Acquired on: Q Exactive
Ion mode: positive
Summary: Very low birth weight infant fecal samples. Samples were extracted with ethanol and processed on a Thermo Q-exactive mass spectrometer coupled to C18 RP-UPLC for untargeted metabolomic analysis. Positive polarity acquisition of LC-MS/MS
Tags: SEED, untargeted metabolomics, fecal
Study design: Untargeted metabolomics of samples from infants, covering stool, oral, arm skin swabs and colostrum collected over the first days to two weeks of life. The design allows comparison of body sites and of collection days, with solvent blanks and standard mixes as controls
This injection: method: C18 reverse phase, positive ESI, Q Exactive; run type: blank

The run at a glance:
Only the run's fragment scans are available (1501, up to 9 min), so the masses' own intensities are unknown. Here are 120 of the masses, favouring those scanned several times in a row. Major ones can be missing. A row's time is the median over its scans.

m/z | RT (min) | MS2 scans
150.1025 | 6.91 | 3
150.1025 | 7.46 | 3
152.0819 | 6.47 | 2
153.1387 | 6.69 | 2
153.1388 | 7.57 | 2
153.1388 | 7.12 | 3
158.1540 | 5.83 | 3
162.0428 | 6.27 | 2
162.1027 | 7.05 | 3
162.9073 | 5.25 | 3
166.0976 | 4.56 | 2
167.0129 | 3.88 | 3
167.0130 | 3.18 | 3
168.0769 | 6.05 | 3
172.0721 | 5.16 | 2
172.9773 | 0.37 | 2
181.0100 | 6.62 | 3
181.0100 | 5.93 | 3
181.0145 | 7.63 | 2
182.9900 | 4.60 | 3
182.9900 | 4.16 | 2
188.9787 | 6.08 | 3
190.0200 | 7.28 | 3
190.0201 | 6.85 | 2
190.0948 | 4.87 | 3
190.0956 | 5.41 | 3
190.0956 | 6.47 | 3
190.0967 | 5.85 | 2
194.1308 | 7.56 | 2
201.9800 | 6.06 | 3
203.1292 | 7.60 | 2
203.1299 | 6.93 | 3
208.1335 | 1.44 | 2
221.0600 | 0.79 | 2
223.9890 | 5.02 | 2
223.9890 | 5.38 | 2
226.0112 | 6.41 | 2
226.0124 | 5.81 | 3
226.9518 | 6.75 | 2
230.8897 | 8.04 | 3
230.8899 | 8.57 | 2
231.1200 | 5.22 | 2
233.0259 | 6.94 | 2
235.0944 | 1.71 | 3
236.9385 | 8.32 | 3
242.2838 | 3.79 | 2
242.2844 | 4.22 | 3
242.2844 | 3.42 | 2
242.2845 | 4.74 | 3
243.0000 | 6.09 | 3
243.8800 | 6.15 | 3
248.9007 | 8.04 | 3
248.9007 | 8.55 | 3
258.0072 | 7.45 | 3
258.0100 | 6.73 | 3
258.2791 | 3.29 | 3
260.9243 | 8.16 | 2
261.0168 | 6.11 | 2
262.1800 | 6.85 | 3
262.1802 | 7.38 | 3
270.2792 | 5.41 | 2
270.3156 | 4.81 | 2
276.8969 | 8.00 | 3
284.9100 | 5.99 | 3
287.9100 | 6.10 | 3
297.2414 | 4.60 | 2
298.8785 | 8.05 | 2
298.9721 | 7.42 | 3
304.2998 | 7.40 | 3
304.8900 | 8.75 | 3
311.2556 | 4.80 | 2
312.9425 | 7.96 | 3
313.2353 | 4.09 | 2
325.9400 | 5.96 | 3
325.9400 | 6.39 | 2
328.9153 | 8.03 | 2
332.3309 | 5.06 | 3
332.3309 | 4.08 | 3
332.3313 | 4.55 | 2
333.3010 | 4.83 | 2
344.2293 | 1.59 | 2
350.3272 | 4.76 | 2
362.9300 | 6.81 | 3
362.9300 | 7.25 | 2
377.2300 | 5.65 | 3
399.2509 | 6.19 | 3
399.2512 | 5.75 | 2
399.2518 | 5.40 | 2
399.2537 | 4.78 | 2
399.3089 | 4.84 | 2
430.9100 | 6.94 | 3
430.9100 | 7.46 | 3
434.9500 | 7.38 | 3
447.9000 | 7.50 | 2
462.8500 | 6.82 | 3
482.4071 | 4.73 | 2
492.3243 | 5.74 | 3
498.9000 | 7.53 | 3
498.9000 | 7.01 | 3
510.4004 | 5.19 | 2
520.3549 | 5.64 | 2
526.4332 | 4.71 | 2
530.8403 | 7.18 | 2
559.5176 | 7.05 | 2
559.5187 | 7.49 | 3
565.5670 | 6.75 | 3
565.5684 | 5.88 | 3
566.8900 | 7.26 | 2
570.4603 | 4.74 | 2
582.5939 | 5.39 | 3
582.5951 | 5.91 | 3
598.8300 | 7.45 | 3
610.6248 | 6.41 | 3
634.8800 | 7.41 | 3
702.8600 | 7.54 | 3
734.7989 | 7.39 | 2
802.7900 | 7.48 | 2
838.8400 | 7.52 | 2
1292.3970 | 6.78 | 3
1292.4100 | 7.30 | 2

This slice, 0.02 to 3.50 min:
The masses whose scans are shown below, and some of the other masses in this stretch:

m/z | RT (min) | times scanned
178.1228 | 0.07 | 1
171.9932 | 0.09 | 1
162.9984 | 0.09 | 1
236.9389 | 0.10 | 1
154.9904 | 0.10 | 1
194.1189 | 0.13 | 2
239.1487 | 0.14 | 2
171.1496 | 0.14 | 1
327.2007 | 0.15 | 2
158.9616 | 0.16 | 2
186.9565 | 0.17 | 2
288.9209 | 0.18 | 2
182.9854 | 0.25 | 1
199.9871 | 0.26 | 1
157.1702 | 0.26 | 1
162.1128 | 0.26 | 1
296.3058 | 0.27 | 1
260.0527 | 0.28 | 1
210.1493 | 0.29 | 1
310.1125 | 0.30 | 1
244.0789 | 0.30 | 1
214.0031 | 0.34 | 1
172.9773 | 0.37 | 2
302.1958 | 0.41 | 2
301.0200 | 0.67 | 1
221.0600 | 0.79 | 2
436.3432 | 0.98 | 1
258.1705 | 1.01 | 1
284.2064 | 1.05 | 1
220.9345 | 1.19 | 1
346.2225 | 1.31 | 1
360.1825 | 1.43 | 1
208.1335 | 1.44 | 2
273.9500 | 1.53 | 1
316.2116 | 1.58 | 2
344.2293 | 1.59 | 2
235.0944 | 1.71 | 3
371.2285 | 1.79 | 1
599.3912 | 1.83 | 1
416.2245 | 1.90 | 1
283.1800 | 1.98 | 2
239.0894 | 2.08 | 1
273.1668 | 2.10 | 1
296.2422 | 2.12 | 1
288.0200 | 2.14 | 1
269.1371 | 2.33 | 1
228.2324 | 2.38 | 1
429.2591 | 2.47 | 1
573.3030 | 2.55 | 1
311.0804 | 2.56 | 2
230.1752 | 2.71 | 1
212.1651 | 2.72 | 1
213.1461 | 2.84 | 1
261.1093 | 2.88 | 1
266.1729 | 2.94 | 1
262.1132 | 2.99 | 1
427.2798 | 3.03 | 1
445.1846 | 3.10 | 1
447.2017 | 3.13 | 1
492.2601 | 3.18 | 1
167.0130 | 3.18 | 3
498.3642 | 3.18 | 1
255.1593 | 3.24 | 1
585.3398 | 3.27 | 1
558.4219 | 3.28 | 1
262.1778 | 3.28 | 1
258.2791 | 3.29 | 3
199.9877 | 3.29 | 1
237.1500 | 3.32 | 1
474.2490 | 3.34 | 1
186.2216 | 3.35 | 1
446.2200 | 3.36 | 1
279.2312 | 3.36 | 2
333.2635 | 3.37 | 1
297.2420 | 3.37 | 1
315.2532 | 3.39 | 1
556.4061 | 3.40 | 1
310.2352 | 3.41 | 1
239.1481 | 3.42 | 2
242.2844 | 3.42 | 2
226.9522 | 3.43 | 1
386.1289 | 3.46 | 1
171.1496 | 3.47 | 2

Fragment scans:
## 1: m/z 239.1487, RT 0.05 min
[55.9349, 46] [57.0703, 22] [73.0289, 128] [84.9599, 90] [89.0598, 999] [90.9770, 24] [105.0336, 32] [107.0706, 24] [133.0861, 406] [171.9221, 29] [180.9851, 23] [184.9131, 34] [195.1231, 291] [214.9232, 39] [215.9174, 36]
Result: Likely pentaethylene glycol, OCCOCCOCCOCCOCCO (C10H22O6, [M+H]+). Confidence 0.76. Likely class: Organooxygen compounds.
Possible structures for C10H22O6 [M+H]+ (probability):
  pentaethylene glycol, OCCOCCOCCOCCOCCO (76%)
  other (24%)
Peaks:
  73.0289 C3H5O2+
  89.0598 C4H9O2+ from *CCOCCO
  133.0861 C6H13O3+ from *CCOCCOCCO
  195.1231 C8H19O5+ (loss of C2H4O)

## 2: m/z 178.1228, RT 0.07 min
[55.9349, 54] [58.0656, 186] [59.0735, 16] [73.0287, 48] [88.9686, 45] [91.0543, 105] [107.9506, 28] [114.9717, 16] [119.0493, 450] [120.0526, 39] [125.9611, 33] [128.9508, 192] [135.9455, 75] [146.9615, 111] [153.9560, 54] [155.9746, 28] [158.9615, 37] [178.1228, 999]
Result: Ion C11H16NO+, likely [M]+ of C11H16NO; structure open. Confidence 0.82.
Possible structures for C11H16NO [M]+ (probability):
  trimethyl(phenacyl)azanium, C[N+](C)(C)CC(=O)c1ccccc1 (51%)
  other (49%)
Peaks:
  58.0656 C3H8N+ (loss of C8H8O)
  91.0543 C7H7+ (loss of C4H9NO)
  119.0493 C8H7O+ (loss of C3H9N)
  178.1228 precursor

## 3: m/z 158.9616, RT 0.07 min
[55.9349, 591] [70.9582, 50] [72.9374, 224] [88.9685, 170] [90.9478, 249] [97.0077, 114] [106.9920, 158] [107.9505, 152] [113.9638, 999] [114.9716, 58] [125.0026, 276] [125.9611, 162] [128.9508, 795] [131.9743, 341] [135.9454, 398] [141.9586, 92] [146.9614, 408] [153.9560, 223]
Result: Likely salt cluster ion. Confidence 0.80.

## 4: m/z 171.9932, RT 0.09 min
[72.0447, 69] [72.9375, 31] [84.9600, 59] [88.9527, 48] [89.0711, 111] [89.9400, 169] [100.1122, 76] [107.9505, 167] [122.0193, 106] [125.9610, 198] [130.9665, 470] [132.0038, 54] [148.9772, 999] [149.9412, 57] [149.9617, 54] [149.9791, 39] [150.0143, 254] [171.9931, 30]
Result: Likely inorganic or metal-containing ion. Confidence 0.80.

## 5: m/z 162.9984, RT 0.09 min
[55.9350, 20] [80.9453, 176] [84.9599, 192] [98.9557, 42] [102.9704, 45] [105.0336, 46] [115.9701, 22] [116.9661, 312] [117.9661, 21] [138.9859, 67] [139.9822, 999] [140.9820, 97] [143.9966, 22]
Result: Likely inorganic or metal-containing ion. Confidence 0.80.

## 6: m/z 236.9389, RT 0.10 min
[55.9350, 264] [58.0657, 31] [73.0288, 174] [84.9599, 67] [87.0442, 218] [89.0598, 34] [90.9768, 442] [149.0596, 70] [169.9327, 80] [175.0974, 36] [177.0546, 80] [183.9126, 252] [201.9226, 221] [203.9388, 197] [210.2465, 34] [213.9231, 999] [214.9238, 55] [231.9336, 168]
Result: Likely inorganic or metal-containing ion. Confidence 0.80.

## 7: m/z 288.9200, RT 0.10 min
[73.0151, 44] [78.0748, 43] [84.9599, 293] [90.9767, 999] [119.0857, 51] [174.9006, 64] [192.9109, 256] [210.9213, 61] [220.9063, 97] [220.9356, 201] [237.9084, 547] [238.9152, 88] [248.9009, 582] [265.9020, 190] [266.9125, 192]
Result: Likely inorganic or metal-containing ion. Confidence 0.80.

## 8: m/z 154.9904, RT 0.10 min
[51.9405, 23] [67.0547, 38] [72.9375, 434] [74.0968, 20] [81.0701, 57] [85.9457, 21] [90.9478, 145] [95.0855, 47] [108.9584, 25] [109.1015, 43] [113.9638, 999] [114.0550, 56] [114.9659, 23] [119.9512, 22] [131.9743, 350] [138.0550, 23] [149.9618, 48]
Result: Likely inorganic or metal-containing ion. Confidence 0.80.

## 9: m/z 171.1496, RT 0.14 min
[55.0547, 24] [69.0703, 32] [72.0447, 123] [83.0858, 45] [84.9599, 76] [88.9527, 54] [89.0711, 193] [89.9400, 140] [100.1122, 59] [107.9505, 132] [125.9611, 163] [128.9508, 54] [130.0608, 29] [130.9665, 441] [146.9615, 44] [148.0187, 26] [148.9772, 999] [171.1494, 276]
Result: Ion formula probably C9H19N2O+. Much of the strong signal is not assigned to this ion.

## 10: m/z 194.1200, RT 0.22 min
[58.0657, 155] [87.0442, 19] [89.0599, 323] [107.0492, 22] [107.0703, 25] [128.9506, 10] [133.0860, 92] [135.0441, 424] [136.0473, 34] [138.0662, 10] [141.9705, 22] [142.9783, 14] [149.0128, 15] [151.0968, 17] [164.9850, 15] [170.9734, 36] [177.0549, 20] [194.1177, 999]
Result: Ion C11H16NO2+, likely [M+H]+ of C11H15NO2; structure open. Confidence 0.82.
Possible structures for C11H15NO2 [M+H]+ (probability):
  Butyl 4-aminobenzoate, CCCCOC(=O)c1ccc(N)cc1 (20%)
  pentyl pyridine-4-carboxylate, CCCCCOC(=O)c1ccncc1 (4%)
  other (76%)
Peaks:
  58.0657 C3H8N+ (loss of C8H8O2)
  87.0442 C4H7O2+ (loss of C7H9N)
  107.0492 C7H7O+ (loss of C4H9NO)
  135.0441 C8H7O2+ (loss of C3H9N)
  194.1177 precursor

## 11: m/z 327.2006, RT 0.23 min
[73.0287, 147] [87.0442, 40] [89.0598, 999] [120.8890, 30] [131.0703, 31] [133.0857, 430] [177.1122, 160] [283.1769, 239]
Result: [M+H]+ of C14H30O8; best candidate, uncertain: heptaethylene glycol, OCCOCCOCCOCCOCCOCCOCCO. Confidence 0.59. Likely class: Organooxygen compounds.
Possible structures for C14H30O8 [M+H]+ (probability):
  heptaethylene glycol, OCCOCCOCCOCCOCCOCCOCCO (59%)
  other (41%)
Peaks:
  73.0287 C3H5O2+
  89.0598 C4H9O2+
  133.0857 C6H13O3+ (loss of C8H18O5)
  177.1122 C8H17O4+ (loss of C6H14O4)
  283.1769 C12H27O7+ (loss of C2H4O)

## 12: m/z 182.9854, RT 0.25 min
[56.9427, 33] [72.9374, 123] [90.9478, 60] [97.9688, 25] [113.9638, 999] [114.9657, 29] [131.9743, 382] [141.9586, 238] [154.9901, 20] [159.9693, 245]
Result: Likely inorganic or metal-containing ion. Confidence 0.80.

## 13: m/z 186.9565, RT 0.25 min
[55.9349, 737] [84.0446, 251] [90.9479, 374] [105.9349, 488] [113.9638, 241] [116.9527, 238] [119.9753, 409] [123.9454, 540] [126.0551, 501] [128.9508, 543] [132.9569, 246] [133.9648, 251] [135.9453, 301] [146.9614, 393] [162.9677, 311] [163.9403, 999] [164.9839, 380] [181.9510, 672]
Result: Likely inorganic or metal-containing ion. Confidence 0.80.

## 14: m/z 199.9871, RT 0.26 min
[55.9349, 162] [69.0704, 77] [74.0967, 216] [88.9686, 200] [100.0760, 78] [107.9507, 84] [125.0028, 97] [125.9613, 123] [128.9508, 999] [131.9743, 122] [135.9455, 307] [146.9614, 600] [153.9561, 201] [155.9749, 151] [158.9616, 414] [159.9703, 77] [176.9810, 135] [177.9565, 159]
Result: Likely inorganic or metal-containing ion. Confidence 0.80.

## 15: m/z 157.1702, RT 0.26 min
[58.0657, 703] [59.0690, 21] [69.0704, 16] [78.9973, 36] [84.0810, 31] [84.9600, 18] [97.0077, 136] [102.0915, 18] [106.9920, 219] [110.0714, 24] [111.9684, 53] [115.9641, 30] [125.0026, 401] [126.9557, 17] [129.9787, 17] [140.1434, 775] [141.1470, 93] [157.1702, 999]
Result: [M+H]+ of C9H20N2; a weak lead is 4-Amino-2,2,6,6-tetramethylpyridine, CC1(C)CC(N)CC(C)(C)N1 or something close to it. Confidence 0.58.
Possible structures for C9H20N2 [M+H]+ (probability):
  4-Amino-2,2,6,6-tetramethylpyridine, CC1(C)CC(N)CC(C)(C)N1 (49%)
  other (51%)
Peaks:
  58.0657 C3H8N+ (loss of C6H13N)
  84.0810 C5H10N+ (loss of C4H11N)
  140.1434 C9H18N+ (loss of NH3)
  157.1702 precursor

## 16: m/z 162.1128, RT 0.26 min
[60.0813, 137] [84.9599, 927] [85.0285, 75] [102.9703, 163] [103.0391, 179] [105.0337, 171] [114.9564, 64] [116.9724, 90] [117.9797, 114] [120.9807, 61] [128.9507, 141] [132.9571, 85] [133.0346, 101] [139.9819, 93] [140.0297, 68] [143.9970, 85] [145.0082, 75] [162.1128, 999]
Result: The ion is C7H16NO3+. Much of the strong signal is not assigned to this ion.

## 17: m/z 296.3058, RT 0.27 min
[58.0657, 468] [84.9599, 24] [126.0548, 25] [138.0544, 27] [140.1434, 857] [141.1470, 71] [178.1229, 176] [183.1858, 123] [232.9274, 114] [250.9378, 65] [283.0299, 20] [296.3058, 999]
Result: Ion formula probably C18H38N3+. Confidence 0.68.
Peaks:
  58.0657 C3H8N+
  140.1434 C9H18N+ (loss of C9H20N2)
  183.1858 C11H23N2+ (loss of C7H15N)
  296.3058 precursor

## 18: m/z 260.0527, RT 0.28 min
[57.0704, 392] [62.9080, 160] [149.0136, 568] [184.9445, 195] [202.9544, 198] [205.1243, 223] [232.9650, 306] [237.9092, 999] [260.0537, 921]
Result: Ion formula probably C6H15NO8P+. This scan alone may not settle the call. Much of the strong signal is not assigned to this ion.

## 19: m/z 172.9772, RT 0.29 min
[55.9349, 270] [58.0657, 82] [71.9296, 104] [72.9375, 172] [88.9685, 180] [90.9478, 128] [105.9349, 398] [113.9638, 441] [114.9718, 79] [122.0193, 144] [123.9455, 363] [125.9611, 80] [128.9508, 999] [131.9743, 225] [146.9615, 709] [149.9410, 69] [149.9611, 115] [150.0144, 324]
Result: Likely inorganic or metal-containing ion. Confidence 0.80.

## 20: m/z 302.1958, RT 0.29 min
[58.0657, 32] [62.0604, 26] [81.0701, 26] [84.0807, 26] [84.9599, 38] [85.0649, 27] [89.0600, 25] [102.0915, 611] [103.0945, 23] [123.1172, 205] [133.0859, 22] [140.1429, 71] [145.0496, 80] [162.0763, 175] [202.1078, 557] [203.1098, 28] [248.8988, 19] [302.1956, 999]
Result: [M+H]+ of C15H27NO5; best candidate, uncertain: CC1(C)CC(O)CC(C)(C)N1CCOC(=O)CCC(=O)O. Confidence 0.58.
Possible structures for C15H27NO5 [M+H]+ (probability):
  CC1(C)CC(O)CC(C)(C)N1CCOC(=O)CCC(=O)O (58%)
  CC1(C)CC(OC(=O)CCC(=O)O)CC(C)(C)N1CCO (5%)
  other (37%)
Peaks:
  58.0657 C3H8N+
  62.0604 C2H8NO+
  81.0701 C6H9+
  84.0807 C5H10N+
  85.0649 C5H9O+
  89.0600 C4H9O2+
  102.0915 C5H12NO+
  123.1172 C9H15+ (loss of C6H13NO5)
  140.1429 C9H18N+ (loss of C6H10O5)
  145.0496 C6H9O4+ (loss of C9H19NO)
  162.0763 C6H12NO4+ (loss of C9H16O)
  202.1078 C9H16NO4+ (loss of C6H12O)
  302.1956 precursor

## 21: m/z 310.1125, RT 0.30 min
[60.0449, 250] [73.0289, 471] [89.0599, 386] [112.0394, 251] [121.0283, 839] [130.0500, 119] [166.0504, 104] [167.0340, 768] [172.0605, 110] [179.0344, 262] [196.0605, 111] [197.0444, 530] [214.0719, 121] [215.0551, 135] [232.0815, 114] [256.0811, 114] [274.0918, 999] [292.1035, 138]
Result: [M+H]+ of C11H19NO9; best candidate, uncertain: N-acetylneuraminate, CC(=O)NC1C(O)CC(O)(C(=O)O)OC1C(O)C(O)CO. Confidence 0.54. Likely class: Organooxygen compounds.
Possible structures for C11H19NO9 [M+H]+ (probability):
  N-acetylneuraminate, CC(=O)NC1C(O)CC(O)(C(=O)O)OC1C(O)C(O)CO (54%)
  Aceneuramic acid, CC(=O)NC(C(O)CC(=O)C(=O)O)C(O)C(O)C(O)CO (6%)
  CC(=O)NC1C(O)CC(O)(C(=O)O)OC(CO)C(O)C1O (5%)
  other (35%)
Peaks:
  60.0449 C2H6NO+
  73.0289 C3H5O2+
  89.0599 C4H9O2+
  112.0394 C5H6NO2+ (loss of C6H14O7)
  121.0283 C7H5O2+
  130.0500 C5H8NO3+ (loss of C6H12O6)
  166.0504 C8H8NO3+
  167.0340 C8H7O4+
  172.0605 C7H10NO4+ (loss of C4H10O5)
  179.0344 C9H7O4+
  196.0605 C9H10NO4+
  197.0444 C9H9O5+
  214.0719 C9H12NO5+
  215.0551 C9H11O6+
  232.0815 C9H14NO6+ (loss of C2H6O3)
  256.0811 C11H14NO6+ (loss of 3 H2O)
  274.0918 C11H16NO7+ (loss of 2 H2O)
  292.1035 C11H18NO8+ (loss of H2O)

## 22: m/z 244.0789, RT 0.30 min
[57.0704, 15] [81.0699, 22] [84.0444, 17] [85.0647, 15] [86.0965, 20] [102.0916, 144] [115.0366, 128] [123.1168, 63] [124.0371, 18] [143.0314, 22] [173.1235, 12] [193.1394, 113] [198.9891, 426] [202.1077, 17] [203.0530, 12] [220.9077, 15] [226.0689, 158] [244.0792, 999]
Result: The ion is C8H15NNaO6+. This scan alone may not settle the call.

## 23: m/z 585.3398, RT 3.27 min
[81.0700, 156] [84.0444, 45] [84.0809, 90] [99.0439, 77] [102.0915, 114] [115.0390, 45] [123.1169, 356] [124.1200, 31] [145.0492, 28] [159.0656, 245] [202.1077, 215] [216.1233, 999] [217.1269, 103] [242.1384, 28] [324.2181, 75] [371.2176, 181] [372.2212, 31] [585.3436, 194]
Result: Ion formula probably C29H49N2O10+. Confidence 0.58.
Peaks:
  81.0700 C6H9+
  84.0444 C4H6NO+
  84.0809 C5H10N+
  99.0439 C5H7O2+
  102.0915 C5H12NO+
  115.0390 C5H7O3+
  123.1169 C9H15+
  159.0656 C7H11O4+
  202.1077 C9H16NO4+
  216.1233 C10H18NO4+
  324.2181 C18H30NO4+
  371.2176 C18H31N2O6+
  585.3436 precursor

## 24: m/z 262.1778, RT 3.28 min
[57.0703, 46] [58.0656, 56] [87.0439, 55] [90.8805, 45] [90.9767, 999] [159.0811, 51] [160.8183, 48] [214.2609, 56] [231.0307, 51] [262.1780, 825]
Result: The ion is C14H25NNaO2+. Another ion of the same compound would help confirm this. Much of the strong signal is not assigned to this ion.

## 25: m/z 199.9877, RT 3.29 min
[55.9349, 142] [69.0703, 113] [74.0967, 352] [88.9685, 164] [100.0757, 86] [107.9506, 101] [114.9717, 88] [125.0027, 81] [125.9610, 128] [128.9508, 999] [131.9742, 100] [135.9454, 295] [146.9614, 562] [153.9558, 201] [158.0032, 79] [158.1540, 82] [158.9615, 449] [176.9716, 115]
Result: Likely inorganic or metal-containing ion. Confidence 0.80.

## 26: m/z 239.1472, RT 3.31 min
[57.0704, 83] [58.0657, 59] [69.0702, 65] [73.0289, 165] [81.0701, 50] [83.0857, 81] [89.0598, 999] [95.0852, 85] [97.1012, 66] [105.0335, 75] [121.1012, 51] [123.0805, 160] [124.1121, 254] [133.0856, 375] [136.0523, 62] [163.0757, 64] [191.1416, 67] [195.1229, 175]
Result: Ion C10H23O6+, likely [M+H]+ of C10H22O6; structure open. This scan alone may not settle the call. Confidence 0.78.
Possible structures for C10H22O6 [M+H]+ (probability):
  pentaethylene glycol, OCCOCCOCCOCCOCCO (22%)
  other (78%)
Peaks:
  57.0704 C4H9+ (loss of C6H14O6)
  69.0702 C5H9+
  73.0289 C3H5O2+
  81.0701 C6H9+
  83.0857 C6H11+
  89.0598 C4H9O2+ (loss of C6H14O4)
  95.0852 C7H11+
  97.1012 C7H13+
  105.0335 C7H5O+
  121.1012 C9H13+
  123.0805 C8H11O+
  133.0856 C6H13O3+ (loss of C4H10O3)
  195.1229 C8H19O5+ (loss of C2H4O)

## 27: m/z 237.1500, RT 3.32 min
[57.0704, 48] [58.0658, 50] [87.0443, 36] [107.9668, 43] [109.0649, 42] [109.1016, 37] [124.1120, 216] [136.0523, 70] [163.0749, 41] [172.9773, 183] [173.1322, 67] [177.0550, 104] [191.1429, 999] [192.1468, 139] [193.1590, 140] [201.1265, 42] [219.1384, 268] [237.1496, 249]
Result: Ion C14H21O3+, likely [M+H]+ of C14H20O3; structure open. Confidence 0.74.
Peaks:
  57.0704 C4H9+ (loss of C10H12O3)
  109.0649 C7H9O+ (loss of C7H12O2)
  163.0749 C10H11O2+ (loss of C4H10O)
  173.1322 C13H17+ (loss of CH2O2 + H2O)
  191.1429 C13H19O+ (loss of CH2O2)
  193.1590 C13H21O+ (loss of CO2)
  201.1265 C14H17O+ (loss of 2 H2O)
  219.1384 C14H19O2+ (loss of H2O)
  237.1496 precursor

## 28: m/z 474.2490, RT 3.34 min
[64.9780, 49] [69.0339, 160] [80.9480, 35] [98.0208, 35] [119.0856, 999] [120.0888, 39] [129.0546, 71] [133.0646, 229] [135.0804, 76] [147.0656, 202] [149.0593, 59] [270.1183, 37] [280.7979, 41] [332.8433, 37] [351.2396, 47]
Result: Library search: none. Tentative formulas, best first: C19H41NO10P+, score 0.11. Fragments with one fitting formula: 119.0856 C9H11+.

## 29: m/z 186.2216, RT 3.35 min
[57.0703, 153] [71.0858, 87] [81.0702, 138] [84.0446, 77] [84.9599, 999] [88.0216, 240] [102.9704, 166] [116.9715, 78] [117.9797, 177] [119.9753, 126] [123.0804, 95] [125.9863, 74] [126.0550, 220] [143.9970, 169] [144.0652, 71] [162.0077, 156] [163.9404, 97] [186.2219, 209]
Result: Ion formula probably C12H28N+. Much of the strong signal is not assigned to this ion.

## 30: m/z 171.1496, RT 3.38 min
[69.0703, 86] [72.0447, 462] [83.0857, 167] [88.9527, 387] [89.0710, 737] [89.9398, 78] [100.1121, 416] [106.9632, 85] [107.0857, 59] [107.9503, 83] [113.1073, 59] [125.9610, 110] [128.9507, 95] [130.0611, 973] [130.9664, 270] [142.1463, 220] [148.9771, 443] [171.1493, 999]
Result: Ion C9H19N2O+, likely [M+H]+ of C9H18N2O; structure open.

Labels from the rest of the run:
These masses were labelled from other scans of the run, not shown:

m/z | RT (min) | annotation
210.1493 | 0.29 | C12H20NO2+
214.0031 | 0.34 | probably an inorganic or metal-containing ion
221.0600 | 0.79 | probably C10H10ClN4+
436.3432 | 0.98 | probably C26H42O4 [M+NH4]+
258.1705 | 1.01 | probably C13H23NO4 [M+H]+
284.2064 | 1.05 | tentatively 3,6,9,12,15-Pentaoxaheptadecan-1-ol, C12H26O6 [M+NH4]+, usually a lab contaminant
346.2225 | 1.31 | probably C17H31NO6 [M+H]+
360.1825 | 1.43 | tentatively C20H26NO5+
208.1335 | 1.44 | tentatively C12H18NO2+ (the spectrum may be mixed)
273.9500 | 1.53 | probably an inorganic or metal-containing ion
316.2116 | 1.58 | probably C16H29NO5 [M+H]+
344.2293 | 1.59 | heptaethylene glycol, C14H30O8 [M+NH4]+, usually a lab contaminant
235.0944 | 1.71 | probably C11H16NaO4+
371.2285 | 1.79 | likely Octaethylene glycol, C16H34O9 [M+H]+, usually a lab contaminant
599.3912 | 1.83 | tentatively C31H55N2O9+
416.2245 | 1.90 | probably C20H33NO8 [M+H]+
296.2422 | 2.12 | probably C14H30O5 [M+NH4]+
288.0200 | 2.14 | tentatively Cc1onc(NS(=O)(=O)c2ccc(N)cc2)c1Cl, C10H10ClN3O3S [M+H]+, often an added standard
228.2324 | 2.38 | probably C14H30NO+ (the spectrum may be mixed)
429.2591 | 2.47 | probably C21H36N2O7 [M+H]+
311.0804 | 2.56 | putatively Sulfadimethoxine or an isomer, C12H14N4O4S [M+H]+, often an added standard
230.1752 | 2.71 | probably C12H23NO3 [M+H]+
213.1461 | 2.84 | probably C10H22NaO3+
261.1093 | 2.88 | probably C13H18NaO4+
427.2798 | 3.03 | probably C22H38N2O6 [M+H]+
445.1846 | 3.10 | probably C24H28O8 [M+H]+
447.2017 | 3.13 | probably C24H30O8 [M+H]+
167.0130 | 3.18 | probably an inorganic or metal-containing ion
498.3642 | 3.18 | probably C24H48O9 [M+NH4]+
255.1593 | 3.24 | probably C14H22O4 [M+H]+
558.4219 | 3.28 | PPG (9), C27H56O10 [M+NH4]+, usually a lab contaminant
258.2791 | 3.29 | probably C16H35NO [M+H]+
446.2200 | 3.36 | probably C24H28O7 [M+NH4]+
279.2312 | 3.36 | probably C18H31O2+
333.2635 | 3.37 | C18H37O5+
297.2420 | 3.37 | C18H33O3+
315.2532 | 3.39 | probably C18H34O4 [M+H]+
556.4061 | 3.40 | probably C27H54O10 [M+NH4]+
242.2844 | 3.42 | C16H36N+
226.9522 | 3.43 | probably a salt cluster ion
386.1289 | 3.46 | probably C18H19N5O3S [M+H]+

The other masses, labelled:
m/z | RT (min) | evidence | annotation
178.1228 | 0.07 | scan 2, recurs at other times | probably C11H16NO [M]+ (perhaps background, or a peak's tail)
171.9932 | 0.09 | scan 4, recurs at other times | probably an inorganic or metal-containing ion (perhaps background, or a peak's tail)
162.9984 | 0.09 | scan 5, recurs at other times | probably an inorganic or metal-containing ion (perhaps background, or a peak's tail)
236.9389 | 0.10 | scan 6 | probably an inorganic or metal-containing ion
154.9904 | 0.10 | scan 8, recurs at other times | probably an inorganic or metal-containing ion (perhaps background, or a peak's tail)
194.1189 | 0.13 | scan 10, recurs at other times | probably C11H15NO2 [M+H]+ (perhaps background, or a peak's tail)
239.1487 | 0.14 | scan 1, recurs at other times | likely pentaethylene glycol, C10H22O6 [M+H]+, usually a lab contaminant (perhaps background, or a peak's tail)
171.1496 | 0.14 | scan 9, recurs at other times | tentatively C9H19N2O+ (the spectrum may be mixed) (perhaps background, or a peak's tail)
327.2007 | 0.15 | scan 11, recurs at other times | tentatively heptaethylene glycol, C14H30O8 [M+H]+, usually a lab contaminant (perhaps background, or a peak's tail)
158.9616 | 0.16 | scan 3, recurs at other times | probably a salt cluster ion (perhaps background, or a peak's tail)
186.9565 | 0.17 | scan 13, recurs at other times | probably an inorganic or metal-containing ion (perhaps background, or a peak's tail)
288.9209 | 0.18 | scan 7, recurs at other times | probably an inorganic or metal-containing ion (perhaps background, or a peak's tail)
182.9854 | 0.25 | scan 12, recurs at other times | probably an inorganic or metal-containing ion (perhaps background, or a peak's tail)
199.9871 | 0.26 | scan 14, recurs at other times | probably an inorganic or metal-containing ion (perhaps background, or a peak's tail)
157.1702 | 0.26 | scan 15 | tentatively 4-Amino-2,2,6,6-tetramethylpyridine or an isomer, C9H20N2 [M+H]+, usually a lab contaminant
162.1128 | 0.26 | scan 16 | probably C7H16NO3+ (the spectrum may be mixed)
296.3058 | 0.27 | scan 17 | tentatively C18H38N3+
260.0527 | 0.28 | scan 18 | tentatively C6H15NO8P+ (the spectrum may be mixed)
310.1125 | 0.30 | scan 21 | tentatively N-acetylneuraminate, C11H19NO9 [M+H]+
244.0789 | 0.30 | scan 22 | probably C8H15NNaO6+
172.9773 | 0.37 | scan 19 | probably an inorganic or metal-containing ion
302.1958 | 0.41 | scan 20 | tentatively CC1(C)CC(O)CC(C)(C)N1CCOC(=O)CCC(=O)O, C15H27NO5 [M+H]+, usually a lab contaminant
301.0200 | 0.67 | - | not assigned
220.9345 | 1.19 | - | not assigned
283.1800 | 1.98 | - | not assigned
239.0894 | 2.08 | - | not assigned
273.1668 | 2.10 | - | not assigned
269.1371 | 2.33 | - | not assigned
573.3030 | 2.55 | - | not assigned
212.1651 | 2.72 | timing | probably [M+H-H2O]+ of the molecule that gives 230.1752 (C12H23NO3)
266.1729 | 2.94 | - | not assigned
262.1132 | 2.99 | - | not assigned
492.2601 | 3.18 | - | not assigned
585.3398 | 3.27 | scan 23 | tentatively C29H49N2O10+
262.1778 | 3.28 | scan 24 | probably C14H25NNaO2+ (the spectrum may be mixed)
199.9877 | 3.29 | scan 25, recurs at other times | probably an inorganic or metal-containing ion (perhaps background, or a peak's tail)
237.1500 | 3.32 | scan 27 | probably C14H20O3 [M+H]+
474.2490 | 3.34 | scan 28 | not assigned
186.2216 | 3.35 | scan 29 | tentatively C12H28N+ (the spectrum may be mixed)
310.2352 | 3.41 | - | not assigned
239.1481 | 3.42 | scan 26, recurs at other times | probably C10H22O6 [M+H]+ (perhaps background, or a peak's tail)
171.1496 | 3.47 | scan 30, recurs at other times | probably C9H18N2O [M+H]+ (perhaps background, or a peak's tail)

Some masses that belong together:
- At 2.71 min, 2 masses probably come from one molecule, C12H23NO3: 230.1752 [M+H]+ and 212.1651 [M+H-H2O]+.